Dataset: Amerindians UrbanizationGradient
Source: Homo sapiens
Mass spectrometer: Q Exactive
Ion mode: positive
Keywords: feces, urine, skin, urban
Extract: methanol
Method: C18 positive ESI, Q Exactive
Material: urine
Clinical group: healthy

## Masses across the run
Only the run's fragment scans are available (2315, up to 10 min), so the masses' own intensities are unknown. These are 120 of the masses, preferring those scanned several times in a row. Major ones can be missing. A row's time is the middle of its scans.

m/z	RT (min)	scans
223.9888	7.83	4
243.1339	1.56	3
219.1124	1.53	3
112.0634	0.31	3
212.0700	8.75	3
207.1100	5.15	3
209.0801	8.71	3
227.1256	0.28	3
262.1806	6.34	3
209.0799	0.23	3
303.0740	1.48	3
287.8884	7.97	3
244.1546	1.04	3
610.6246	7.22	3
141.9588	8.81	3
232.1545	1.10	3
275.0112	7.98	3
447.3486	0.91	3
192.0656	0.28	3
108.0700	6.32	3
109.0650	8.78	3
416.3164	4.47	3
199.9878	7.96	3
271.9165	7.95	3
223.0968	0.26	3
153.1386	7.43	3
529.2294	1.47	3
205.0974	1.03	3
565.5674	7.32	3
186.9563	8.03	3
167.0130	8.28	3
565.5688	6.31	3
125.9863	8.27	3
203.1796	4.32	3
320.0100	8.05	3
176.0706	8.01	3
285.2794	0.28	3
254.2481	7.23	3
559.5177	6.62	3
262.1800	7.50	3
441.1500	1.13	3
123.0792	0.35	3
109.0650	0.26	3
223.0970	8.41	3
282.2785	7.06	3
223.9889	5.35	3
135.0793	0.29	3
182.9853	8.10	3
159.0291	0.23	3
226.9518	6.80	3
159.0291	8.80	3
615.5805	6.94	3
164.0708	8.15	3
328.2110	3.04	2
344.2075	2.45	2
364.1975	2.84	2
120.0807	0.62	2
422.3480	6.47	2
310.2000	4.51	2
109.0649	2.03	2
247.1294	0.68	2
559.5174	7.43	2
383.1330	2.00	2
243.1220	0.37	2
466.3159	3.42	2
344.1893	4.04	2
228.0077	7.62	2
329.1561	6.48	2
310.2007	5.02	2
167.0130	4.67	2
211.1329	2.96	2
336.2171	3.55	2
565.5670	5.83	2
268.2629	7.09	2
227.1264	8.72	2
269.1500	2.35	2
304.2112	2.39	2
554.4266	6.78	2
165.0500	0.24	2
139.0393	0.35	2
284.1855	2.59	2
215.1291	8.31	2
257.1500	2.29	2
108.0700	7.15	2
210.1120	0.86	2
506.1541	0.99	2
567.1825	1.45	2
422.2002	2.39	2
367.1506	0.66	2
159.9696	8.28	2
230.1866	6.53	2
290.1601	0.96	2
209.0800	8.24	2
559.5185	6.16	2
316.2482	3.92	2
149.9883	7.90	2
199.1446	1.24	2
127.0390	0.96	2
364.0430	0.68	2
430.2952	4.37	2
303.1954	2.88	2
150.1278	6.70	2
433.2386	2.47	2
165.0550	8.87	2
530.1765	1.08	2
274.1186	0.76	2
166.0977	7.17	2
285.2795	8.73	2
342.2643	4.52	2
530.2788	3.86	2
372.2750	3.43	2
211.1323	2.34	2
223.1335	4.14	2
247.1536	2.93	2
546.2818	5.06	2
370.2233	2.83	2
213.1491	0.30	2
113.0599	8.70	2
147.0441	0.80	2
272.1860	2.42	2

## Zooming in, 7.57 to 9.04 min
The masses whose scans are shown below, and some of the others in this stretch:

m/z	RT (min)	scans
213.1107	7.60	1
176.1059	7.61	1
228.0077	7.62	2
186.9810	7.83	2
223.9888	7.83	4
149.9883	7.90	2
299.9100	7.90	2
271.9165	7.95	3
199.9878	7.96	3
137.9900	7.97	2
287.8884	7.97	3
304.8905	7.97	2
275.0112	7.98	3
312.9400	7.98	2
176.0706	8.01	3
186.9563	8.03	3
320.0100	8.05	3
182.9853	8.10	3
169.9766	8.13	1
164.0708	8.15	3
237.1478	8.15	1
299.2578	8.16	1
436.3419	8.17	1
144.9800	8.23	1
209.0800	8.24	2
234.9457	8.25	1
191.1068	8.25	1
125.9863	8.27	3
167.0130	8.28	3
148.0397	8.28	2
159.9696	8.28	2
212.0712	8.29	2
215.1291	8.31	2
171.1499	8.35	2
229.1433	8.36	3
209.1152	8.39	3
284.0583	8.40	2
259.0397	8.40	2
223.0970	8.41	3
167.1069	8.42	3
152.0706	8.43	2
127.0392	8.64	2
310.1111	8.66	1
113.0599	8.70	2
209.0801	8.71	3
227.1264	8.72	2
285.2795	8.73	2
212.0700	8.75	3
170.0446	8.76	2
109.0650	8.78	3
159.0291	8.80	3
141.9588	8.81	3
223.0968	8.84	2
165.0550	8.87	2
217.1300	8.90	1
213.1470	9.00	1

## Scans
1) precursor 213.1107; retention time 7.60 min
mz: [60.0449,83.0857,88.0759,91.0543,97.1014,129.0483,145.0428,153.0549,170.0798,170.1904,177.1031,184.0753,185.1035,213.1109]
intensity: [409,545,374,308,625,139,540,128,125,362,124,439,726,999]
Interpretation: Small ions: 153.0549 C8H9O3+, 97.1014 C7H13+, 91.0543 C7H7+, 88.0759 C4H10NO+, 83.0857 C6H11+, 60.0449 C2H6NO+. No formula scored well. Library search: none.

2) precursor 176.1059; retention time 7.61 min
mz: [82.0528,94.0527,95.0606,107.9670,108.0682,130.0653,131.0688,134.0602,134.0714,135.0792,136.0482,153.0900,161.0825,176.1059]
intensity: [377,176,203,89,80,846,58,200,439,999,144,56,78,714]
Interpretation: Precursor loses C3H6 to 134.0602, C2H6O to 130.0653. Small ions: 134.0714 C7H8N3+, 130.0653 C9H8N+. No formula scored well. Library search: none.

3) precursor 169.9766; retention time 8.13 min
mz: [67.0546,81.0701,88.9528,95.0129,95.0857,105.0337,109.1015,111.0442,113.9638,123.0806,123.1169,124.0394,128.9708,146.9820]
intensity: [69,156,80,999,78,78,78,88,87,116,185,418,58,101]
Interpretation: Likely inorganic or metal-containing ion. A better scan would help confirm this.

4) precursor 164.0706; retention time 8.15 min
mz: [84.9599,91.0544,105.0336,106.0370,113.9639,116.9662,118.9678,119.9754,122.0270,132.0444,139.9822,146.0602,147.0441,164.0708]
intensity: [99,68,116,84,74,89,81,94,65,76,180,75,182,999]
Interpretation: Likely formula C9H9NO2 ([M+H]+, ion C9H10NO2+).

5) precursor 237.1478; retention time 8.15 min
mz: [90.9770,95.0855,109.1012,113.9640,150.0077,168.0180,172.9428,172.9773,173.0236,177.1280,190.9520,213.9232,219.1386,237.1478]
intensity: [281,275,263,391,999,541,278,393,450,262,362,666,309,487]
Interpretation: Ion formula probably C14H21O3+. Much of the strong signal is not assigned to this ion.

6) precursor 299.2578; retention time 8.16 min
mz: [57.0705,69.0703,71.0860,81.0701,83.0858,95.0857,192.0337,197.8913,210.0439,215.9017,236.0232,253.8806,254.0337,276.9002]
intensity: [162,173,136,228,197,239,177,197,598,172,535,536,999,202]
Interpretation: Ion formula C18H35O3+; adduct and structure open. A better scan would help confirm this. Much of the strong signal is not assigned to this ion.

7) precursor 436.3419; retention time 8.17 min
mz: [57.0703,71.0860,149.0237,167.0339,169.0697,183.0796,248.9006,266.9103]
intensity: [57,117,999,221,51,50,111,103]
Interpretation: Likely formula C26H42O4 ([M+NH4]+, ion C26H46NO4+). Likely class: Benzene and substituted derivatives.
Chance of each structure for C26H42O4 [M+NH4]+: 0.11 Dinonyl phthalate, CCCCCCCCCOC(=O)c1ccccc1C(=O)OCCCCCCCCC | 0.05 Octyl decyl phthalate, CCCCCCCCCCOC(=O)c1ccccc1C(=O)OCCCCCCCC | 0.04 1-O-heptyl 2-O-undecyl benzene-1,2-dicarboxylate, CCCCCCCCCCCOC(=O)c1ccccc1C(=O)OCCCCCCC | 0.03 bis(2-ethylheptyl) benzene-1,2-dicarboxylate, CCCCCC(CC)COC(=O)c1ccccc1C(=O)OCC(CC)CCCCC | 0.77 something else
Peak formulas, by exact mass: 57.0703 C4H9+ | 71.0860 C5H11+ | 149.0237 C8H5O3+ | 167.0339 C8H7O4+

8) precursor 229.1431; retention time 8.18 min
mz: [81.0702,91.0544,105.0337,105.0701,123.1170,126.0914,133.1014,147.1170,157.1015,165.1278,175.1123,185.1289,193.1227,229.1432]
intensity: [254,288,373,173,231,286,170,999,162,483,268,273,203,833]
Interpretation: A weak lead: FA 12:2;O2, C12H20O4, [M+H]+.
Peak formulas, by exact mass: 81.0702 C6H9+ (loss of C6H12O4) | 91.0544 C7H7+ | 105.0337 C7H5O+ | 105.0701 C8H9+ | 123.1170 C9H15+ (loss of C3H6O4) | 133.1014 C10H13+ | 147.1170 C11H15+ | 157.1015 C12H13+ | 165.1278 C11H17O+ (loss of CH2O2 + H2O) | 175.1123 C12H15O+ (loss of 3 H2O) | 193.1227 C12H17O2+ (loss of 2 H2O) | 229.1432 precursor

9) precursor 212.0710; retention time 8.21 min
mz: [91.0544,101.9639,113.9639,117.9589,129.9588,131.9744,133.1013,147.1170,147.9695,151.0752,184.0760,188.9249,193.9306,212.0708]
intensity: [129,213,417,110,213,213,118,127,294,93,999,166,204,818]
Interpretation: Precursor loses CO to 184.0760. Small ions: 133.1013 C10H13+, 91.0544 C7H7+. No formula scored well. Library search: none.

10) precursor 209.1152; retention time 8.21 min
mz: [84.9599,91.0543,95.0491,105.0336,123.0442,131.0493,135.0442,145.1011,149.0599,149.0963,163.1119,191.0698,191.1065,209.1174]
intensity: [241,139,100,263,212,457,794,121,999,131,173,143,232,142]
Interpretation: Likely formula C12H16O3 ([M+H]+, ion C12H17O3+).
Peak formulas, by exact mass: 91.0543 C7H7+ (loss of C5H10O3) | 95.0491 C6H7O+ (loss of C6H10O2) | 105.0336 C7H5O+ (loss of C5H12O2) | 123.0442 C7H7O2+ (loss of C5H10O) | 131.0493 C9H7O+ | 135.0442 C8H7O2+ (loss of C4H10O) | 145.1011 C11H13+ (loss of CH2O2 + H2O) | 149.0599 C9H9O2+ (loss of C3H8O) | 149.0963 C10H13O+ (loss of C2H4O2) | 163.1119 C11H15O+ (loss of CH2O2) | 191.1065 C12H15O2+ (loss of H2O) | 209.1174 precursor

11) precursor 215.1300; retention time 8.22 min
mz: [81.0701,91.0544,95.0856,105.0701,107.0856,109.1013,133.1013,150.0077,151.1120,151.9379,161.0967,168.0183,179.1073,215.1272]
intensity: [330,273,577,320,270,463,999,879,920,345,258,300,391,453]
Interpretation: Small ions: 151.1120 C10H15O+, 109.1013 C8H13+, 107.0856 C8H11+, 95.0856 C7H11+, 81.0701 C6H9+. No formula scored well. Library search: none.

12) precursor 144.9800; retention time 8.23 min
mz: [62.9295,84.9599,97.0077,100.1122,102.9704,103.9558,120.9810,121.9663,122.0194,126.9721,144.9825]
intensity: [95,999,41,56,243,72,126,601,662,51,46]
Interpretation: Likely inorganic or metal-containing ion.

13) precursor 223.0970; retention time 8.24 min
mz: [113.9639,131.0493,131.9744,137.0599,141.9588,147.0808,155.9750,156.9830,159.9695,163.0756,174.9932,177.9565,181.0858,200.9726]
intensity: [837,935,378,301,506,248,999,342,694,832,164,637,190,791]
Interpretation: Ion formula C12H15O4+; adduct and structure open. Possibly formed in the source. Much of the strong signal is not assigned to this ion.

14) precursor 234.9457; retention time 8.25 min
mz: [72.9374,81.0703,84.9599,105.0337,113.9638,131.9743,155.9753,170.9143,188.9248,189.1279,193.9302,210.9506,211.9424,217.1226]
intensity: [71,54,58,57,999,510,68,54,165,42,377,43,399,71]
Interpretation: Likely iron adduct ion: FeC6H8O4Cl+.

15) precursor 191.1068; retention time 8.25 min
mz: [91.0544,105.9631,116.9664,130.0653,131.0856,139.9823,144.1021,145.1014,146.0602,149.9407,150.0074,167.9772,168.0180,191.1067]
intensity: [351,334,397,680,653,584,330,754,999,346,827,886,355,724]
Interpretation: Ion formula probably C12H15O2+. Much of the strong signal is not assigned to this ion.

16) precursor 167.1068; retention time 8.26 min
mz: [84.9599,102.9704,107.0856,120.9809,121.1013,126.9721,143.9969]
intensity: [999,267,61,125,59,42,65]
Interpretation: Ion formula probably C10H15O2+. Much of the strong signal is not assigned to this ion.

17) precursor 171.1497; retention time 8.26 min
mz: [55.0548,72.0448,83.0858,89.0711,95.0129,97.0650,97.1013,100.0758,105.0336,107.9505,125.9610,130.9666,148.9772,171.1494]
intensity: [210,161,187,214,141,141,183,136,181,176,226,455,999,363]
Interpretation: Ion formula C9H19N2O+; adduct and structure open. A better scan would help confirm this. Much of the strong signal is not assigned to this ion.

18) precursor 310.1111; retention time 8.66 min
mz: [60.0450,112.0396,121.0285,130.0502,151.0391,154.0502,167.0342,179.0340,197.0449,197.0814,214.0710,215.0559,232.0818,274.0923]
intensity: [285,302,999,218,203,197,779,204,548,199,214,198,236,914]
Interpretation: Small ions: 154.0502 C7H8NO3+, 130.0502 C5H8NO3+, 112.0396 C5H6NO2+, 60.0450 C2H6NO+. No formula scored well. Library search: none.

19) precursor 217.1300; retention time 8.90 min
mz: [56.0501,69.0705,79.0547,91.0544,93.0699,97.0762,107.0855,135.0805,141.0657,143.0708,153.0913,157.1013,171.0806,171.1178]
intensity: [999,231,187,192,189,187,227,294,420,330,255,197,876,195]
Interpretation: Small ions: 143.0708 C7H11O3+, 141.0657 C6H9N2O2+, 107.0855 C8H11+, 97.0762 C5H9N2+, 93.0699 C7H9+, 91.0544 C7H7+, 79.0547 C6H7+, 69.0705 C5H9+, 56.0501 C3H6N+. No formula scored well. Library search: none.

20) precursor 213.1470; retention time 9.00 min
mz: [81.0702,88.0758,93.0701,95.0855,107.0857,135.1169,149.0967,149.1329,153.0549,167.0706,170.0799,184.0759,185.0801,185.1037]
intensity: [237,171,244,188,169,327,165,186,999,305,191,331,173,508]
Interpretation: Small ions: 135.1169 C10H15+, 107.0857 C8H11+, 95.0855 C7H11+, 93.0701 C7H9+, 81.0702 C6H9+. No formula scored well. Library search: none.

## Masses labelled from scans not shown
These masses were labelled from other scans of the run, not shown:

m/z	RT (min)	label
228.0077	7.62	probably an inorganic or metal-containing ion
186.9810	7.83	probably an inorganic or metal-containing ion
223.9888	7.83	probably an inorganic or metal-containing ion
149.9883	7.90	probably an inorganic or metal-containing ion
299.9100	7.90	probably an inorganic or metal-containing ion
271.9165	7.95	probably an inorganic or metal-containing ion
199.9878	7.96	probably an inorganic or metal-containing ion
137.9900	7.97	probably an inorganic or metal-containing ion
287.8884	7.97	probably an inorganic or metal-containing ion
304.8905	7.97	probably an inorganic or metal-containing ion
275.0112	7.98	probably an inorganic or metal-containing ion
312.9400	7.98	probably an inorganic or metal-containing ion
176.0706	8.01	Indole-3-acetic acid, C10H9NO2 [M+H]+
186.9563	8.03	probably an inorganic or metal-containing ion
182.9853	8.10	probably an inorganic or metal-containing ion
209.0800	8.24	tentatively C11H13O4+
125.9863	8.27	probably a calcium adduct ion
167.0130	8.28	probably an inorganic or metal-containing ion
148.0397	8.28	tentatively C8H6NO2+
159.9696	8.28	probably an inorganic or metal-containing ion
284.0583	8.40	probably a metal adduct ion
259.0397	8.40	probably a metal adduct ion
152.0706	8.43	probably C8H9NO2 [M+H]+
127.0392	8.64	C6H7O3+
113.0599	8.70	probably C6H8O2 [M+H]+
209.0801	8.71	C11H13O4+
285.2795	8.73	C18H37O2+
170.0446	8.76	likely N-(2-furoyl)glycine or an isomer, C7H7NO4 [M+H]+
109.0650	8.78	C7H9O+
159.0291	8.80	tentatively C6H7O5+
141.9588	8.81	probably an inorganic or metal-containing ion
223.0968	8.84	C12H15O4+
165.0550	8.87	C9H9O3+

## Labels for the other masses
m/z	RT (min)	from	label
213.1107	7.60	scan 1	unassigned
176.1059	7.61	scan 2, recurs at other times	unassigned (perhaps background, or a peak's tail)
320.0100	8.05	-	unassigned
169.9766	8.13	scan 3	probably an inorganic or metal-containing ion
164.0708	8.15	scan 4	probably C9H9NO2 [M+H]+
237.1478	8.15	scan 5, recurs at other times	tentatively C14H21O3+ (the spectrum may be mixed) (perhaps background, or a peak's tail)
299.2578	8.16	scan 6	probably C18H35O3+ (the spectrum may be mixed)
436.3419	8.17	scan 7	probably C26H42O4 [M+NH4]+
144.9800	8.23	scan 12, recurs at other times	probably an inorganic or metal-containing ion (perhaps background, or a peak's tail)
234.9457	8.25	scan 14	probably an iron adduct ion
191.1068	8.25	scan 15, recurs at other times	tentatively C12H15O2+ (the spectrum may be mixed) (perhaps background, or a peak's tail)
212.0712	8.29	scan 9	unassigned
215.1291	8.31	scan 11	unassigned
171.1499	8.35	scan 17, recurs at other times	probably C9H19N2O+ (the spectrum may be mixed) (perhaps background, or a peak's tail)
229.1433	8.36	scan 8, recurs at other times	tentatively FA 12:2;O2, C12H20O4 [M+H]+ (perhaps background, or a peak's tail)
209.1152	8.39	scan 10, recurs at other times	probably C12H16O3 [M+H]+ (perhaps background, or a peak's tail)
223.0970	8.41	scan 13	probably C12H15O4+ (the spectrum may be mixed)
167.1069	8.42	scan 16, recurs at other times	tentatively C10H15O2+ (the spectrum may be mixed) (perhaps background, or a peak's tail)
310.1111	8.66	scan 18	unassigned
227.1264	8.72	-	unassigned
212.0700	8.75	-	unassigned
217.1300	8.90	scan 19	unassigned
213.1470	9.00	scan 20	unassigned